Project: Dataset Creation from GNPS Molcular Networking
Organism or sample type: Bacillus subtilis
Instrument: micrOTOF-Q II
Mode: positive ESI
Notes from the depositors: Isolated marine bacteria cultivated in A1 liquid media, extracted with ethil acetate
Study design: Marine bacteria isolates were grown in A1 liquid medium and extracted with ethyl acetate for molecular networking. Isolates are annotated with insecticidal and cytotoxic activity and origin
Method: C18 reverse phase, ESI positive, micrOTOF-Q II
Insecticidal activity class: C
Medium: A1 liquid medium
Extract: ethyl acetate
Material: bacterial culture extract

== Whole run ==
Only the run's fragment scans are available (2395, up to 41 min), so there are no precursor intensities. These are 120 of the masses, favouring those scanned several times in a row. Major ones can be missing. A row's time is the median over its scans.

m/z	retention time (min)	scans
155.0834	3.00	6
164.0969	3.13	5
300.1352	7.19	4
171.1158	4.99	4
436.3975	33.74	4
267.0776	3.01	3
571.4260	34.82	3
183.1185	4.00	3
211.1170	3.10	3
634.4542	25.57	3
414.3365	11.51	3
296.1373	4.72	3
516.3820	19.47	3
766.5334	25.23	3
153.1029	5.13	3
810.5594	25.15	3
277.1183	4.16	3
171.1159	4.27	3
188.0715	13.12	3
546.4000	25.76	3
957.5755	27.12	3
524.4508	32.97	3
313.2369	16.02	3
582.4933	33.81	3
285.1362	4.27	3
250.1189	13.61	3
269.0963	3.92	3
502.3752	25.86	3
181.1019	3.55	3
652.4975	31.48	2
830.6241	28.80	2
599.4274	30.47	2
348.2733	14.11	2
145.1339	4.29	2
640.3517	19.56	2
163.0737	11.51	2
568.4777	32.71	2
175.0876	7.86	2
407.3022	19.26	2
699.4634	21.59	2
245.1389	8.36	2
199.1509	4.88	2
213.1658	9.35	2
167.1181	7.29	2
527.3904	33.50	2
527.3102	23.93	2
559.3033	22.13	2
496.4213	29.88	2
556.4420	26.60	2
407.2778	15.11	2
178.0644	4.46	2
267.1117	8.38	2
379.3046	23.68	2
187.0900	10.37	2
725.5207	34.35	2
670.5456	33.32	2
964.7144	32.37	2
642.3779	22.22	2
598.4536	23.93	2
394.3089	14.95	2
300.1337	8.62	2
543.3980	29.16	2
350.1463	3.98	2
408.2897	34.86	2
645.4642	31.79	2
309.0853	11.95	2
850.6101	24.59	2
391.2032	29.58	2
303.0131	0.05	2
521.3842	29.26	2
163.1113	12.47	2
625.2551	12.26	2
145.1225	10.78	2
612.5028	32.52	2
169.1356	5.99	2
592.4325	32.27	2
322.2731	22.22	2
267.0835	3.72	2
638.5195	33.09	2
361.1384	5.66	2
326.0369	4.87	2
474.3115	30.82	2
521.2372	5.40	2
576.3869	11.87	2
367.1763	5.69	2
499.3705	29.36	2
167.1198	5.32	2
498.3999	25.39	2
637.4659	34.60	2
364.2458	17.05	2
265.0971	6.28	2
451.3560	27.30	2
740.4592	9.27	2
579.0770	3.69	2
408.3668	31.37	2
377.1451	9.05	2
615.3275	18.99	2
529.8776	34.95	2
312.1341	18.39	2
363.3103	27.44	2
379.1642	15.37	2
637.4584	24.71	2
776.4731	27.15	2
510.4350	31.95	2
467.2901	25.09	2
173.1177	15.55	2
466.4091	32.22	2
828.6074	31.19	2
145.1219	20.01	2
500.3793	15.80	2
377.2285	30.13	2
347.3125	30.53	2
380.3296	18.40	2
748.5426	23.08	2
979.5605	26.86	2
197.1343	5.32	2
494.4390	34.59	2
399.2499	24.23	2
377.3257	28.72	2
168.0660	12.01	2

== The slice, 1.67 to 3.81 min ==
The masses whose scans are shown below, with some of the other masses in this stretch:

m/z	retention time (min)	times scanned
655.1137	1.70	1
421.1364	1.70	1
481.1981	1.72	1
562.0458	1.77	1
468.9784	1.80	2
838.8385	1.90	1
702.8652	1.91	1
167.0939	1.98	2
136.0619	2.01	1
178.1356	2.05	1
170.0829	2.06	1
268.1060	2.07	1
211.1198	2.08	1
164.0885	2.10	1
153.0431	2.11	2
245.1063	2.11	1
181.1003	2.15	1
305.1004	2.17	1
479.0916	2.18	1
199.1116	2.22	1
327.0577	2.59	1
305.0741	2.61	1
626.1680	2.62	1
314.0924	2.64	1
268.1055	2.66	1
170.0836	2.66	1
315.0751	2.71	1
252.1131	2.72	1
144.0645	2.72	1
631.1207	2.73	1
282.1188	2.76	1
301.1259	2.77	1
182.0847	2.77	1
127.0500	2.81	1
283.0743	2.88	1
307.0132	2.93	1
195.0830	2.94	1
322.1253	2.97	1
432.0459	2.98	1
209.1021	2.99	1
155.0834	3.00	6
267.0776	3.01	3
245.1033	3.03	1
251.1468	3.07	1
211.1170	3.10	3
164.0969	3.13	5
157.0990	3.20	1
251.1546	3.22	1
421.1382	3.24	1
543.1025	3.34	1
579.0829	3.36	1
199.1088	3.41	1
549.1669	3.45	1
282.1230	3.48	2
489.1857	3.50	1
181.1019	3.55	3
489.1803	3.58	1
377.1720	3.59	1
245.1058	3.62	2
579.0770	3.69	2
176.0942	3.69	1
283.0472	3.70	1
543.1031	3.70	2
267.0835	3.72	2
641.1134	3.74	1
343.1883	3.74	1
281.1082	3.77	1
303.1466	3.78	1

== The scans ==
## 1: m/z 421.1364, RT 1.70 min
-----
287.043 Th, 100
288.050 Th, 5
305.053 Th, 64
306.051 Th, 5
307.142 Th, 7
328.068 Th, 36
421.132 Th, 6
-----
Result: Reads as metal adduct ion.

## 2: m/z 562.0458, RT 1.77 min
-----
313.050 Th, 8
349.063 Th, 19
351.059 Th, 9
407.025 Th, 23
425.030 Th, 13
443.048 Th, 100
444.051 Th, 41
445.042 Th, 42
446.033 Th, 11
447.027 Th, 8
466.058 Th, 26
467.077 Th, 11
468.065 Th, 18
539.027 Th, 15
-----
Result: Candidate ion formulas, none certain: C15H22N3O16P2+ 0.15.

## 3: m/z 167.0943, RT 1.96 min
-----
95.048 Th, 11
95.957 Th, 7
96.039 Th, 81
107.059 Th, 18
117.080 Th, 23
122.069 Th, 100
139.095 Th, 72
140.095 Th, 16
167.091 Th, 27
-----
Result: Best ion formula, uncertain: C7H11N4O+. A better scan would help confirm this. Some main peaks are unassigned, so the spectrum may be mixed.

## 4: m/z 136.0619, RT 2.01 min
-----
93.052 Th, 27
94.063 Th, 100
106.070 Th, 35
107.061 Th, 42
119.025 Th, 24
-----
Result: Best ion formula, uncertain: C5H6N5+. Some main peaks are unassigned, so the spectrum may be mixed.

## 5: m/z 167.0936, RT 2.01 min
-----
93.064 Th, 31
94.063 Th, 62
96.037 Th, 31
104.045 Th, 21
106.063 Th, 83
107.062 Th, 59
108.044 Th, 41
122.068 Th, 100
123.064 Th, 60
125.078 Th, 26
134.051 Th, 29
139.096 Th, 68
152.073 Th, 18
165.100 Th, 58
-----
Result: Best ion formula, uncertain: C7H11N4O+. A better scan would help confirm this. Some main peaks are unassigned, so the spectrum may be mixed.

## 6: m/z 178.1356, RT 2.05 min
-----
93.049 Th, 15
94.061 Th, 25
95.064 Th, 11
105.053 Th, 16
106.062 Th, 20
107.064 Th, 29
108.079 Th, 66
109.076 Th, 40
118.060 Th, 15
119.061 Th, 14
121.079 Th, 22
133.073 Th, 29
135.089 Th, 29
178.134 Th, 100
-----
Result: Losses from the precursor: C3H9N to 119.061. Fragments with one fitting formula: 109.076 C6H9N2+.

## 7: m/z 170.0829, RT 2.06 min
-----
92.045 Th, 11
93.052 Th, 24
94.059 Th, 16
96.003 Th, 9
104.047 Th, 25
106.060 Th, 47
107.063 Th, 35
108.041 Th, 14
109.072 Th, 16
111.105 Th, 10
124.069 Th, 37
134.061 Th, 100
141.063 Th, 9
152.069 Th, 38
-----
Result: Likely formula C8H11NO3 ([M+H]+, ion C8H12NO3+). Some main peaks are unassigned, so the spectrum may be mixed.

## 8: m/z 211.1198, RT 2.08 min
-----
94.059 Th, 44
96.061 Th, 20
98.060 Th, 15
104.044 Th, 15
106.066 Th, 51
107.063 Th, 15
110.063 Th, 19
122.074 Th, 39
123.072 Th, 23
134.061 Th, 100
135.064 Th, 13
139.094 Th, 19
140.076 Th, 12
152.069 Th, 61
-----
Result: Possibly a dimer of the ion at 106.066. Candidate ion formulas, none certain: C9H15N4O2+ 0.11.

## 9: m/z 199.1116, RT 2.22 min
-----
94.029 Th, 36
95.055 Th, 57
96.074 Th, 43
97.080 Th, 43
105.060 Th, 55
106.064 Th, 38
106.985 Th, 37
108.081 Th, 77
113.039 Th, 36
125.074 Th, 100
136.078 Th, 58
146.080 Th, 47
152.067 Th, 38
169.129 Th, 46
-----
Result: Unassigned.

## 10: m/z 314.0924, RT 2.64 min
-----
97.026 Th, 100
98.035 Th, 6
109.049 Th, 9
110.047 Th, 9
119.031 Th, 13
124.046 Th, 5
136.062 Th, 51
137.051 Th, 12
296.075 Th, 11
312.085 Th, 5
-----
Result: Likely formula C11H15N5O4S ([M+H]+, ion C11H16N5O4S+).
Peaks:
m/z 98.035 C3H4N3O+
Possible structures for C11H15N5O4S [M+H]+ (probability):
5'-Deoxy-5'-(methylsulfinyl)adenosine, C[S+]([O-])CC1OC(n2cnc3c(N)ncnc32)C(O)C1O: 0.21
Nc1ncnc2c1ncn2C1OC(COCS)C(O)C1O: 0.13
CSC1(n2cnc3c(N)ncnc32)OC(CO)C(O)C1O: 0.04
Nc1ncnc2c1ncn2C1OC(CO)C(O)C1OCS: 0.04
not listed: 0.58

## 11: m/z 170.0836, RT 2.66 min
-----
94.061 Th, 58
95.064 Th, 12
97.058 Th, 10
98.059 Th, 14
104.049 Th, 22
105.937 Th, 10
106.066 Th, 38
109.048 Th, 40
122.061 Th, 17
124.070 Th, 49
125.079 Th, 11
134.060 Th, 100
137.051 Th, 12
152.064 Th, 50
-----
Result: Losses from the precursor: CH2O2 + H2O to 106.066.

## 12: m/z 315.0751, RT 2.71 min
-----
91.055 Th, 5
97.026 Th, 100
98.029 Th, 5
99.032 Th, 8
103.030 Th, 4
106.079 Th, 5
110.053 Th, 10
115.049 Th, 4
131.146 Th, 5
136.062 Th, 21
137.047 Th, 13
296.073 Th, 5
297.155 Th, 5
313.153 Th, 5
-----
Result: Best ion formula, uncertain: C11H15N4O5S+. A better scan would help confirm this.
Peaks:
m/z 91.055 C7H7+
m/z 115.049 C4H7N2O2+

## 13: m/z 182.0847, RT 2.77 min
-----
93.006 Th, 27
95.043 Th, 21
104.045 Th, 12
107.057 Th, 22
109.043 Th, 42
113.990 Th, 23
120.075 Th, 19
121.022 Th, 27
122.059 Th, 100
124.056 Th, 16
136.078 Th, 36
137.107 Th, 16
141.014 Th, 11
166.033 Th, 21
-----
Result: Losses from the precursor: CH2O2 to 136.078.

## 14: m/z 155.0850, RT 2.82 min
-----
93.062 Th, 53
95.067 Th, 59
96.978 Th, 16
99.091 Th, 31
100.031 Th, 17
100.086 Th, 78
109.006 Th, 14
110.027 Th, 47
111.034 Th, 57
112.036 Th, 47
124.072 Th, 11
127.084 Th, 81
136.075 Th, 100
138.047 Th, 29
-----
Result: Losses from the precursor: C2H7N to 110.027.

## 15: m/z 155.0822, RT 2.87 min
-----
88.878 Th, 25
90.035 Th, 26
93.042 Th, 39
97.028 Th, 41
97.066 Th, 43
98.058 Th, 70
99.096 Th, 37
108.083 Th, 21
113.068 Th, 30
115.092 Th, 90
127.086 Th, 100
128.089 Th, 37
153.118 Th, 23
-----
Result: Likely formula C7H10N2O2 ([M+H]+, ion C7H11N2O2+). Some main peaks are unassigned, so the spectrum may be mixed.

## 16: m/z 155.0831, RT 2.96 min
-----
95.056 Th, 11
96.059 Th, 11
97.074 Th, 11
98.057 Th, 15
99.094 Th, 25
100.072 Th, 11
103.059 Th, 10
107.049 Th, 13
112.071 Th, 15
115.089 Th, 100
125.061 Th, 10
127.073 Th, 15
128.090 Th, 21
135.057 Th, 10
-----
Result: Best ion formula, uncertain: C7H11N2O2+. A better scan would help confirm this. Some main peaks are unassigned, so the spectrum may be mixed.

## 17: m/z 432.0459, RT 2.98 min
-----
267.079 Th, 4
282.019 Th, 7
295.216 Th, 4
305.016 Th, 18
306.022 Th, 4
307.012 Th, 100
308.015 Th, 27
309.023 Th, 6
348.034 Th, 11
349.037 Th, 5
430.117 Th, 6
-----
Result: Candidate ion formulas, none certain: C18H16ClNNaO8+ 0.16.

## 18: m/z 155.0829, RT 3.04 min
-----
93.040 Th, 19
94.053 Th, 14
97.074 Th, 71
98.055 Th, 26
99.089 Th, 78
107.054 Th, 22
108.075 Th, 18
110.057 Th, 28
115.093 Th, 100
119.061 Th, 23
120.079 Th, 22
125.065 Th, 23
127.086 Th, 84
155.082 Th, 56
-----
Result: Best ion formula, uncertain: C7H11N2O2+. A better scan would help confirm this. Some main peaks are unassigned, so the spectrum may be mixed.

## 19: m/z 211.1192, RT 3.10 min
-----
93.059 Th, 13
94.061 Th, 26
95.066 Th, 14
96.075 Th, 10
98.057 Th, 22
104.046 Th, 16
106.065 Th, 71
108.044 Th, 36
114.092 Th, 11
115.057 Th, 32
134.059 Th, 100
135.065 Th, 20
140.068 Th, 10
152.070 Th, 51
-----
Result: Possibly a dimer of the ion at 106.065. Candidate ion formulas, none certain: C9H15N4O2+ 0.27.

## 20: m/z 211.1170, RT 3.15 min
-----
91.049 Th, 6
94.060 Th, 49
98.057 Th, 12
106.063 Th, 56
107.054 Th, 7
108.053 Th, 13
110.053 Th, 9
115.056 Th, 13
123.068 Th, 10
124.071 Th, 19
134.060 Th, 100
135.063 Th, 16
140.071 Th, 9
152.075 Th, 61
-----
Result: Possibly a dimer of the ion at 106.063.

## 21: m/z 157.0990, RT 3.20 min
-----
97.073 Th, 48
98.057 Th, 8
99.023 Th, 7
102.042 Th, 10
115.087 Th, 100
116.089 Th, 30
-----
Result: Losses from the precursor: C2H2O to 115.087. Fragments with one fitting formula: 115.087 C5H11N2O+.

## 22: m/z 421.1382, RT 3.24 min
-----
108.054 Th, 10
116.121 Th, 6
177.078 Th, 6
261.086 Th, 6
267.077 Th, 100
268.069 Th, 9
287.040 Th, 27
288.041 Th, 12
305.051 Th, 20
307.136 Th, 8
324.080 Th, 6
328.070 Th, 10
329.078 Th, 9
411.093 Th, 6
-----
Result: Candidate ion formulas, none certain: C16H26N2O9P+ 0.10.

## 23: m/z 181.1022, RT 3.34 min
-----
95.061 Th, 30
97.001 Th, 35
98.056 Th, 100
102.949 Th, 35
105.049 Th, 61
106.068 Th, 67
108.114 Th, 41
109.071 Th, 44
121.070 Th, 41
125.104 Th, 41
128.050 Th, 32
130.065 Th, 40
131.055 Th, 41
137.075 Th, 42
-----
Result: Unassigned.

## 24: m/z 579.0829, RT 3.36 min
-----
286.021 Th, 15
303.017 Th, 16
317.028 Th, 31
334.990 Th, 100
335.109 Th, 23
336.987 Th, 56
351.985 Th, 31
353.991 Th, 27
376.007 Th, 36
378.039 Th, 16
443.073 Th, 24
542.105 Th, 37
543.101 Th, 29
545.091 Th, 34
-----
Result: Losses from the precursor: H2S to 545.091, HCl to 543.101.

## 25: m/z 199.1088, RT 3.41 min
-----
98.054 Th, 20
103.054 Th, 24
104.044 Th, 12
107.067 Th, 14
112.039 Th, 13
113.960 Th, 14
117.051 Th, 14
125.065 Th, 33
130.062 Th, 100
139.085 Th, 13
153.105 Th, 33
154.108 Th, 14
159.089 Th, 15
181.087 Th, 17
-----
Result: Best ion formula, uncertain: C9H15N2O3+.

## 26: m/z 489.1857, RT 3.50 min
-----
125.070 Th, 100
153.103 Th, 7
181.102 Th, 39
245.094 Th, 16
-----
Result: Best ion formula, uncertain: C20H33N4O6S2+.
Peaks:
m/z 125.070 C6H9N2O+
m/z 153.103 C8H13N2O+

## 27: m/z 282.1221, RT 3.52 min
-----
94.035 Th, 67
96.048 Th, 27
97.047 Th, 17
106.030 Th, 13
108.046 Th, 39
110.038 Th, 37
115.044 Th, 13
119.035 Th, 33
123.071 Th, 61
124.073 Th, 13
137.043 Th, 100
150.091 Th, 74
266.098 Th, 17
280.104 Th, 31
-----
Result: Likely formula C11H15N5O4 ([M+H]+, ion C11H16N5O4+). A better scan would help confirm this.
Peaks:
m/z 137.043 C5H5N4O+
m/z 150.091 C9H12NO+
Possible structures for C11H15N5O4 [M+H]+ (probability):
N6-Methyladenosine, CNc1ncnc2c1ncn2C1OC(CO)C(O)C1O: 0.17
1-Methyladenosine, Cn1cnc2c(ncn2C2OC(CO)C(O)C2O)c1=N: 0.06
not listed: 0.77

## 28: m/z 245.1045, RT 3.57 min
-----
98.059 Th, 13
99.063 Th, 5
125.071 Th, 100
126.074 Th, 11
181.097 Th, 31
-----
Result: Candidate ion formulas, none certain: C12H13N4O2+ 0.25; C11H18ClN2O2+ 0.12.

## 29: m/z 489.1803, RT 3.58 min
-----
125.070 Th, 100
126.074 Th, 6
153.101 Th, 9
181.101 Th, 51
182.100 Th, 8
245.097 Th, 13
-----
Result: Best ion formula, uncertain: C20H33N4O6S2+.
Peaks:
m/z 125.070 C6H9N2O+
m/z 153.101 C8H13N2O+

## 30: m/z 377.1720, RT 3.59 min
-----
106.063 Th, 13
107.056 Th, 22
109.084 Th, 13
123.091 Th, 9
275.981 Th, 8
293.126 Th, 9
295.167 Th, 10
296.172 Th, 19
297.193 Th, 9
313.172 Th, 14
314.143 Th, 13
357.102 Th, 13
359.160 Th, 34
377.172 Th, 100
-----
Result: Losses from the precursor: H2O to 359.160. Candidate ion formulas, none certain: C19H25N2O6+ 0.73. Top candidate: [M+H]+ of C19H24N2O6. If C19H25N2O6+: fragments: 359.160 C19H23N2O5+, 295.167 C15H23N2O4+, 293.126 C18H17N2O2+, 123.091 C7H11N2+, 106.063 C7H8N+.

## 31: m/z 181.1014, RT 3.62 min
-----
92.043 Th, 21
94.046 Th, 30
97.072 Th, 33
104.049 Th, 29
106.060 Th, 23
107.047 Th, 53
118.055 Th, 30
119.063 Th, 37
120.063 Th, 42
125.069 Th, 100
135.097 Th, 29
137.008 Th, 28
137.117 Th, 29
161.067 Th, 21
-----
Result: No confident match or formula.

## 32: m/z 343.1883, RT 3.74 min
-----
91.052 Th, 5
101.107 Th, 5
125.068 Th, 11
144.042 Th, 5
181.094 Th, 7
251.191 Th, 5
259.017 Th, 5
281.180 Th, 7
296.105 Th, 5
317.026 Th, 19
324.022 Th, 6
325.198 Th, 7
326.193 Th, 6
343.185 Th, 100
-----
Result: Fragments with one fitting formula: 101.107 C5H13N2+.

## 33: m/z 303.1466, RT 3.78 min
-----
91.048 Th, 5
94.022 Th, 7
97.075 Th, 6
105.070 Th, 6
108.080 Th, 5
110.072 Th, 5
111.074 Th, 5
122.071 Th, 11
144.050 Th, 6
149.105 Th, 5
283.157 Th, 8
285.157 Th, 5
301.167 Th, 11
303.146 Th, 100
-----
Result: No confident match or formula.

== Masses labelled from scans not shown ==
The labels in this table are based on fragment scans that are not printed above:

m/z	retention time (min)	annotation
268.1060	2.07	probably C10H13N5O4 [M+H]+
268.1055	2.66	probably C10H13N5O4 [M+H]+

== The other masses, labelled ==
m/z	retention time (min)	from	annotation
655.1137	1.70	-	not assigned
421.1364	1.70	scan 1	probably a metal adduct ion
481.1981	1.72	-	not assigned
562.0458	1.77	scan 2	not assigned
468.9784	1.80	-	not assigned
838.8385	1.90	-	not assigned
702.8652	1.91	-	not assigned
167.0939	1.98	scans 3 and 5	tentatively C7H11N4O+ (the spectrum may be mixed)
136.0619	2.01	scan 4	tentatively C5H6N5+ (the spectrum may be mixed)
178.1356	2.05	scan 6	not assigned
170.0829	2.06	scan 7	probably C8H11NO3 [M+H]+ (the spectrum may be mixed)
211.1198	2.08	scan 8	not assigned
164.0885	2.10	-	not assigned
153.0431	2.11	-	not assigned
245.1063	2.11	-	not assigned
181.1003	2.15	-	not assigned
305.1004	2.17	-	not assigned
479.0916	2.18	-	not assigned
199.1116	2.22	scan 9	not assigned
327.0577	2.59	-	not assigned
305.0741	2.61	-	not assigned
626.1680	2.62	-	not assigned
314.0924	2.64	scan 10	probably C11H15N5O4S [M+H]+
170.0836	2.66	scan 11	not assigned
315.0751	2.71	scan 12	tentatively C11H15N4O5S+
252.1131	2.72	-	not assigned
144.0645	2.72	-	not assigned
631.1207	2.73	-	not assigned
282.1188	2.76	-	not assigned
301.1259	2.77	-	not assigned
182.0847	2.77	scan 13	not assigned
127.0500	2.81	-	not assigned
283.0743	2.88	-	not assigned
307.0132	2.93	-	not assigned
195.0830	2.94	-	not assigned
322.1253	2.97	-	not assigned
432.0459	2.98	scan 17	not assigned
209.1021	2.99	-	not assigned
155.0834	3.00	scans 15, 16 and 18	probably C7H10N2O2 [M+H]+ (the spectrum may be mixed)
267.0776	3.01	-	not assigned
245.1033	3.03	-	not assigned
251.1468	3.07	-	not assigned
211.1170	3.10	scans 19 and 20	not assigned
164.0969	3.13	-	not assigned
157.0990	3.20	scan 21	not assigned
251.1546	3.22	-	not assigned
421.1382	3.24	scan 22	not assigned
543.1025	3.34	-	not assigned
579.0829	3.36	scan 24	not assigned
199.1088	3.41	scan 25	tentatively C9H15N2O3+
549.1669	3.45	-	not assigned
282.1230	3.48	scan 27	probably C11H15N5O4 [M+H]+
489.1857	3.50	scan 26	tentatively C20H33N4O6S2+
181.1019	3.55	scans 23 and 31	not assigned
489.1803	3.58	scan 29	tentatively C20H33N4O6S2+
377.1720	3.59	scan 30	not assigned
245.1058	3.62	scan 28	not assigned
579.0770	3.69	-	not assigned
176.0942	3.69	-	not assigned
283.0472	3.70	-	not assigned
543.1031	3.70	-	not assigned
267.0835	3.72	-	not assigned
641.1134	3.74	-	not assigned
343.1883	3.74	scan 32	not assigned
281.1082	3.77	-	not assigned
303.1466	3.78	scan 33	not assigned